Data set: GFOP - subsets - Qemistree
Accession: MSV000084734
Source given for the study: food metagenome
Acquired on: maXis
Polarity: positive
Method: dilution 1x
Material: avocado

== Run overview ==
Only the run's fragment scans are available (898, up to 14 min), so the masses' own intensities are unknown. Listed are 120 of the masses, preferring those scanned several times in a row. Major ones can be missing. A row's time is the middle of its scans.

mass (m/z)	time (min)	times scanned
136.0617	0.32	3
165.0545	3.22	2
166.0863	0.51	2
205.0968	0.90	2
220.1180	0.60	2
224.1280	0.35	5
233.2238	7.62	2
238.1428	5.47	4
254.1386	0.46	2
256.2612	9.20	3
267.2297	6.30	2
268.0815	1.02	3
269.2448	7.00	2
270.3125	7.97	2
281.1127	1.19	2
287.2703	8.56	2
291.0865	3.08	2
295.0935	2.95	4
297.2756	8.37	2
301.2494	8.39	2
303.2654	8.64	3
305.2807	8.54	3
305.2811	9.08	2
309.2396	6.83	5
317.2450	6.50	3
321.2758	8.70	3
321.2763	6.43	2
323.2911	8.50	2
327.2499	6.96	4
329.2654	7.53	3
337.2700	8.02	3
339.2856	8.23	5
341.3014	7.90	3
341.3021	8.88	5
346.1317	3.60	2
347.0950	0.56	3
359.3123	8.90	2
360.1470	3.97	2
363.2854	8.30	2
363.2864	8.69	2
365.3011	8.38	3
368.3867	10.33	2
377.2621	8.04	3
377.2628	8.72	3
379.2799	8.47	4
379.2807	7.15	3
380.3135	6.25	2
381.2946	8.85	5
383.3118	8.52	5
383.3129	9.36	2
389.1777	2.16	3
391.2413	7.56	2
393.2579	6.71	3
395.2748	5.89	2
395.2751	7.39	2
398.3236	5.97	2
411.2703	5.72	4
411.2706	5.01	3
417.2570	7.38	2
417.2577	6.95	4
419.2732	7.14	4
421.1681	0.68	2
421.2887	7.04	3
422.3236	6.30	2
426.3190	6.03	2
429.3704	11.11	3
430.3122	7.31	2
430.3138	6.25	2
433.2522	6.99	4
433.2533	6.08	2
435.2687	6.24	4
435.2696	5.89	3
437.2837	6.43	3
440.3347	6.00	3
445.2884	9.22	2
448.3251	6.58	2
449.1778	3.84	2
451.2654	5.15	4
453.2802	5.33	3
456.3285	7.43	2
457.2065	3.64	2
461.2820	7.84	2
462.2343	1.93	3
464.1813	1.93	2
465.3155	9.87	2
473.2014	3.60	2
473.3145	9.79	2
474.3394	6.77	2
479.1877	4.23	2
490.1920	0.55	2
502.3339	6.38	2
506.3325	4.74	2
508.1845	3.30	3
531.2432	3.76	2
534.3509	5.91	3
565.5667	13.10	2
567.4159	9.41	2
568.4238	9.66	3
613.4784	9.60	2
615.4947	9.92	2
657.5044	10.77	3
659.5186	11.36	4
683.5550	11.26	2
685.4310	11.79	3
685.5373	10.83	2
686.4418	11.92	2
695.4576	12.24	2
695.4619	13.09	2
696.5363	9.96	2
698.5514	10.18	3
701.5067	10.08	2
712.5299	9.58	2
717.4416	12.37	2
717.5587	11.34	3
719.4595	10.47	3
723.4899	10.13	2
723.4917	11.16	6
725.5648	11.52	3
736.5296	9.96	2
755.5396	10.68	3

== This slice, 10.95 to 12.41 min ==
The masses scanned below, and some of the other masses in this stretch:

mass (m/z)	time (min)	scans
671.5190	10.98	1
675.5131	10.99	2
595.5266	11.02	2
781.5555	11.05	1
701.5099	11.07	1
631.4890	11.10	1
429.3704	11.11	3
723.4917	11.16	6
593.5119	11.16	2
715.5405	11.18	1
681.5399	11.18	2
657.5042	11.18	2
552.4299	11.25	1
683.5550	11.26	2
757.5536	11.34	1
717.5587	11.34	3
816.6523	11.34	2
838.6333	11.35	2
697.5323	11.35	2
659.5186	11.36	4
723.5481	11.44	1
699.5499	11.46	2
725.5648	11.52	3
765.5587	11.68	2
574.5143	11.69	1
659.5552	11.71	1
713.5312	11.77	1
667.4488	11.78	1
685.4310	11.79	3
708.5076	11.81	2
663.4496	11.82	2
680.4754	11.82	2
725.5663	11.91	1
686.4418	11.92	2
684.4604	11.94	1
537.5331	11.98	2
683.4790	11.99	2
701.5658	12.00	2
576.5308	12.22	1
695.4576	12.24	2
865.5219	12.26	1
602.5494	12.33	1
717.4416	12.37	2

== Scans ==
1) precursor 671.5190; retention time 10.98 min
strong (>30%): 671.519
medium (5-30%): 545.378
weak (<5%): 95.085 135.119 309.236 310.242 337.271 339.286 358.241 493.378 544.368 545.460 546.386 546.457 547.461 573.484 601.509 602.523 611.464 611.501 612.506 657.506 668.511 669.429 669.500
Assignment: Reads as inorganic or metal-containing ion. This scan alone may not settle the call.

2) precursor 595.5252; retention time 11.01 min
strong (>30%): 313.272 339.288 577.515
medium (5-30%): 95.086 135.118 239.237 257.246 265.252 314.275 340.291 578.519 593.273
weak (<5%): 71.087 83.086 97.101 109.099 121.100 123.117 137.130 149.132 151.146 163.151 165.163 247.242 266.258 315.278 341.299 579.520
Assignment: Ion formula probably C37H71O5+.
Peak assignments:
- m/z 83.086 C6H11+
- m/z 95.086 C7H11+
- m/z 109.099 C8H13+
- m/z 135.118 C10H15+
- m/z 239.237 C16H31O+
- m/z 247.242 C18H31+
- m/z 257.246 C16H33O2+
- m/z 265.252 C18H33O+
- m/z 313.272 C19H37O3+
- m/z 339.288 C21H39O3+
- m/z 577.515 C37H69O4+

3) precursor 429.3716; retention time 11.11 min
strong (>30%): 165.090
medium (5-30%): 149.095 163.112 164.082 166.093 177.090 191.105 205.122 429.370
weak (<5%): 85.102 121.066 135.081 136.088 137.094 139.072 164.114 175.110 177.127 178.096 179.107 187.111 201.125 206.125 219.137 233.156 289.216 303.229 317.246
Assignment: C29H49O2+; most likely C29H48O2 as [M+H]+. No structure assigned.
Peak assignments:
- m/z 149.095 C10H13O+
- m/z 163.112 C11H15O+
- m/z 165.090 C10H13O2+
- m/z 177.090 C11H13O2+
- m/z 191.105 C12H15O2+
- m/z 205.122 C13H17O2+
- m/z 219.137 C14H19O2+
- m/z 429.370 C29H49O2+ precursor

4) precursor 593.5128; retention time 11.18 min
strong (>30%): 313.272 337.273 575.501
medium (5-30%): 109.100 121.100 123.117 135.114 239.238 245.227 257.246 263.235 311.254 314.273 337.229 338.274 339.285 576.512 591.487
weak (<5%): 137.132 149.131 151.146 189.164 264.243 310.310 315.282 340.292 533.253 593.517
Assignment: C37H69O5+; most likely C37H68O5 as [M+H]+. No structure assigned.
Peak assignments:
- m/z 109.100 C8H13+
- m/z 121.100 C9H13+
- m/z 123.117 C9H15+
- m/z 149.131 C11H17+
- m/z 189.164 C14H21+
- m/z 239.238 C16H31O+
- m/z 245.227 C18H29+
- m/z 257.246 C16H33O2+
- m/z 263.235 C18H31O+
- m/z 311.254 C19H35O3+
- m/z 313.272 C19H37O3+
- m/z 337.273 C21H37O3+
- m/z 575.501 C37H67O4+
- m/z 593.517 C37H69O5+ precursor

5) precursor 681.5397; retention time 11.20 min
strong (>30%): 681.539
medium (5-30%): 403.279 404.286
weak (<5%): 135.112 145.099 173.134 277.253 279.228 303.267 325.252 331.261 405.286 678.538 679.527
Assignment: Candidate ion formulas, none certain: C39H73N2O7+ 0.13. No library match.

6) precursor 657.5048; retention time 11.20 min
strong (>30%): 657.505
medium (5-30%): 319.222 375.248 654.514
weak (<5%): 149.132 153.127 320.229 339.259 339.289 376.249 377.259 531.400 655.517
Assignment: C39H70NaO6+; most likely C39H70O6 as [M+Na]+. No structure assigned.
Peak assignments:
- m/z 153.127 C10H17O+
- m/z 319.222 C18H32NaO3+
- m/z 375.248 C21H36NaO4+
- m/z 657.505 C39H70NaO6+ precursor

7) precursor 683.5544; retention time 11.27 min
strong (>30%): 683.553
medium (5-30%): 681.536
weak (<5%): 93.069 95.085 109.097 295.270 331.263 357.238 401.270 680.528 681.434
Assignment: Reads as inorganic or metal-containing ion.

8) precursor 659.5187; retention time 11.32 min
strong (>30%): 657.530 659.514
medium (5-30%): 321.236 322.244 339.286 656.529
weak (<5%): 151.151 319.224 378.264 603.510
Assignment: Composition C39H72NaO6+; not identified further. This scan alone may not settle the call.

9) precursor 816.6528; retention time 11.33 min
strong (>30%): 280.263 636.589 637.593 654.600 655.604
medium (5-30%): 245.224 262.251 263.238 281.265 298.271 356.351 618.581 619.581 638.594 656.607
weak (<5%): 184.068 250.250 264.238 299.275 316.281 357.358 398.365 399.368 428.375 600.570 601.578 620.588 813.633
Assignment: A weak lead: HexCer 40:1;O4, C46H89NO10, [M+H]+.
Peak assignments:
- m/z 245.224 C18H29+
- m/z 262.251 C18H32N+
- m/z 263.238 C18H31O+
- m/z 280.263 C18H34NO+
- m/z 298.271 C18H36NO2+
- m/z 316.281 C18H38NO3+
- m/z 356.351 C22H46NO2+
- m/z 618.581 C40H76NO3+
- m/z 619.581 C44H75O+
- m/z 636.589 C40H78NO4+
- m/z 654.600 C40H80NO5+
- m/z 655.604 C44H79O3+

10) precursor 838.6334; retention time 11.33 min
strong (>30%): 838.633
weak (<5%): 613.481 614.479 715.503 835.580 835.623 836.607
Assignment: Elutes with scan 9, and the two masses fit one molecule, C46H89NO10, as [M+H]+ there and [M+Na]+ here. So this ion is probably C46H89NNaO10+.

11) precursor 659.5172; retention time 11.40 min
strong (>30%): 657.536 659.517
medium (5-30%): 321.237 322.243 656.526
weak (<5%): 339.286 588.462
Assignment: Ion formula probably C39H72NaO6+. This scan alone may not settle the call.

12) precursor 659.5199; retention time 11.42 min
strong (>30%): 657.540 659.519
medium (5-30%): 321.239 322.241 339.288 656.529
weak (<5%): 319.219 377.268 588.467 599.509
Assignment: Ion formula probably C39H72NaO6+. This scan alone may not settle the call.

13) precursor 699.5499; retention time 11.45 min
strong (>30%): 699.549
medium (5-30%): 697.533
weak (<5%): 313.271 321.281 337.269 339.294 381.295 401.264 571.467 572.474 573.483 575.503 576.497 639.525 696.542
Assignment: Reads as inorganic or metal-containing ion.

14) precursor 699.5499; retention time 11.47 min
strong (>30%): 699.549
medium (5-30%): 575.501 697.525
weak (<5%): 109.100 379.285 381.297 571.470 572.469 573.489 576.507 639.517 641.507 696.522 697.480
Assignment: Reads as inorganic or metal-containing ion. This scan alone may not settle the call.

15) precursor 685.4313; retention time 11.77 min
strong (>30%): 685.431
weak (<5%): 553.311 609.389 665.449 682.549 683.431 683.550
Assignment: Composition C42H63NaO4P+; not identified further. Another ion of the same compound would help confirm this.

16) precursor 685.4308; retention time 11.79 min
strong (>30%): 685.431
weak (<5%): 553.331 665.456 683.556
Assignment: Ion formula probably C42H63NaO4P+. Another ion of the same compound would help confirm this.

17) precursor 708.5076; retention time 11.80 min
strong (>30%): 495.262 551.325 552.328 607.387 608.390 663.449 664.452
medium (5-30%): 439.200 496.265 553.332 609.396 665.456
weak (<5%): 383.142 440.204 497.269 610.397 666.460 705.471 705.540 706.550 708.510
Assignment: Losses from the precursor: C2H7N to 663.449. Candidate ion formulas, none certain: C40H70NO9+ 0.09. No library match.

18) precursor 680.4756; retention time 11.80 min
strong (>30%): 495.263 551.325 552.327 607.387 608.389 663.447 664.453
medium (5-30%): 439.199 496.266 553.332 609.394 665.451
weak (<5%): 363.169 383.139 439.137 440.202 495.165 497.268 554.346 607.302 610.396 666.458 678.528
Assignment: Ion formula probably C42H67NO4P+.
Peak assignments:
- m/z 439.199 C26H32O4P+
- m/z 495.263 C30H40O4P+
- m/z 551.325 C34H48O4P+
- m/z 607.387 C38H56O4P+
- m/z 663.447 C42H64O4P+

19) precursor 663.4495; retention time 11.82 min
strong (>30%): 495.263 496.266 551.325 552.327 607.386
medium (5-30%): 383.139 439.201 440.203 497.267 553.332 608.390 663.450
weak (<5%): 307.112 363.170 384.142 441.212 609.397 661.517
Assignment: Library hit: Tris(2,4-di-tert-butylphenyl)phosphate; C42H63O4P; [M+H]+; c1cc(C(C)(C)C)cc(C(C)(C)C)c1OP(=O)(Oc1ccc(C(C)(C)C)cc1C(C)(C)C)Oc1ccc(C(C)(C)C)cc1C(C)(C)C.
Peak assignments:
- m/z 383.139 C22H24O4P+
- m/z 439.201 C26H32O4P+
- m/z 495.263 C30H40O4P+
- m/z 551.325 C34H48O4P+
- m/z 663.450 C42H64O4P+ precursor

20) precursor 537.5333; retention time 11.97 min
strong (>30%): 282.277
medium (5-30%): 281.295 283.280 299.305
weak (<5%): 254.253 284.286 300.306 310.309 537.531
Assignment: Tentatively N-[2-(hexadecanoylamino)ethyl]hexadecanamide, CCCCCCCCCCCCCCCC(=O)NCCNC(=O)CCCCCCCCCCCCCCC or a related isomer (C34H68N2O2, [M+H]+).
Peak assignments:
- m/z 281.295 C18H37N2+
- m/z 282.277 C18H36NO+
- m/z 299.305 C18H39N2O+
- m/z 537.531 C34H69N2O2+ precursor

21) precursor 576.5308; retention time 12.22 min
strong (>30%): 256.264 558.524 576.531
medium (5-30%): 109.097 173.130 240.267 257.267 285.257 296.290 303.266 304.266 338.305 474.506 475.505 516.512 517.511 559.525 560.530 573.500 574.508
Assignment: Losses from the precursor: H2O to 558.524, C2H4O2 to 516.512. No formula scored well. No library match.

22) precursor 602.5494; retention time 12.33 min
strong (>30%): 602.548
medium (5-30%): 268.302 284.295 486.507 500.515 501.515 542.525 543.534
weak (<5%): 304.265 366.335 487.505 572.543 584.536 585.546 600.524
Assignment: Losses from the precursor: H2O to 584.536, CH2O to 572.543, C2H4O2 to 542.525. No formula scored well. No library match.

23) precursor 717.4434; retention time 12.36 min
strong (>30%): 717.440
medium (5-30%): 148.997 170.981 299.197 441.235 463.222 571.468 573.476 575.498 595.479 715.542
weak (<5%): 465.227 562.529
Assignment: C39H67NaO8P+; most likely C39H67O8P as [M+Na]+. No structure assigned. Likely class: Glycerophospholipids. This scan alone may not settle the call.
Peak assignments:
- m/z 148.997 C2H7NaO4P+
- m/z 170.981 C4H5NaO4P+
- m/z 575.498 C37H67O4+
- m/z 717.440 C39H67NaO8P+ precursor

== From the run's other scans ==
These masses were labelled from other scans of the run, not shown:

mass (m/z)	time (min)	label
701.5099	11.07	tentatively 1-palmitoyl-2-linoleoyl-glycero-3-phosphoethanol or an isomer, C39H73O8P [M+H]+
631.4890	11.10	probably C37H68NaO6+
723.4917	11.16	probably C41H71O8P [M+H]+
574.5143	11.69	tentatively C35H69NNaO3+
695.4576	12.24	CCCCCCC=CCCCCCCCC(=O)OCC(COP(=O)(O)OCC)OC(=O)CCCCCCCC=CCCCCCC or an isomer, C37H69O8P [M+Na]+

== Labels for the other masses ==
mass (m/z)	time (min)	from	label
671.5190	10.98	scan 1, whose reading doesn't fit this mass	not assigned
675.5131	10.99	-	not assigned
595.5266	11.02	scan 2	tentatively C37H71O5+
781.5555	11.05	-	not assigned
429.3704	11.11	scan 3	probably C29H48O2 [M+H]+
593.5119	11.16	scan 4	probably C37H68O5 [M+H]+
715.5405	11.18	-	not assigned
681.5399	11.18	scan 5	not assigned
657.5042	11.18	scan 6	probably C39H70O6 [M+Na]+
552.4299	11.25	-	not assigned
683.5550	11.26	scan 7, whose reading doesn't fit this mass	not assigned
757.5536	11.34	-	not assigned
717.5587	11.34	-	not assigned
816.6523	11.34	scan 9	tentatively HexCer 40:1;O4, C46H89NO10 [M+H]+
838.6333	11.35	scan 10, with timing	probably [M+Na]+ of the molecule that gives 816.6523 (tentatively HexCer 40:1;O4)
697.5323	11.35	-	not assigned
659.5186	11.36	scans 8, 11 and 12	probably C39H72NaO6+
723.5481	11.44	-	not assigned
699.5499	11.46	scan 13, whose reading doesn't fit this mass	not assigned
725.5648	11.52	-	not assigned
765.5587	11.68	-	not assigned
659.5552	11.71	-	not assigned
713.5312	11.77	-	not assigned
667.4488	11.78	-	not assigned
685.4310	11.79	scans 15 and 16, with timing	probably [M+Na]+ of the molecule that gives 663.4496 (putatively Tris(2,4-di-tert-butylphenyl)phosphate), usually a lab contaminant
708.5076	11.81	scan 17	not assigned
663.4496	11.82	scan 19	putatively Tris(2,4-di-tert-butylphenyl)phosphate, C42H63O4P [M+H]+, usually a lab contaminant
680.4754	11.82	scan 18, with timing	probably [M+NH4]+ of the molecule that gives 663.4496 (putatively Tris(2,4-di-tert-butylphenyl)phosphate), usually a lab contaminant
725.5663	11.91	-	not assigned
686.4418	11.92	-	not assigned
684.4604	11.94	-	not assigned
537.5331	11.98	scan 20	tentatively N-[2-(hexadecanoylamino)ethyl]hexadecanamide or an isomer, C34H68N2O2 [M+H]+, usually a lab contaminant
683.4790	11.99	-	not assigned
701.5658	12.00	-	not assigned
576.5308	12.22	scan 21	not assigned
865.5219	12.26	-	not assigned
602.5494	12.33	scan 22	not assigned
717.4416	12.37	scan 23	probably C39H67O8P [M+Na]+

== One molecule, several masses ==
- At 11.34 min, 2 masses probably come from one molecule, tentatively HexCer 40:1;O4 (C46H89NO10): 816.6523 [M+H]+ and 838.6333 [M+Na]+.
- At 11.82 min, 3 masses probably come from one molecule, putatively Tris(2,4-di-tert-butylphenyl)phosphate (C42H63O4P), usually a lab contaminant: 663.4496 [M+H]+, 685.4310 [M+Na]+ and 680.4754 [M+NH4]+.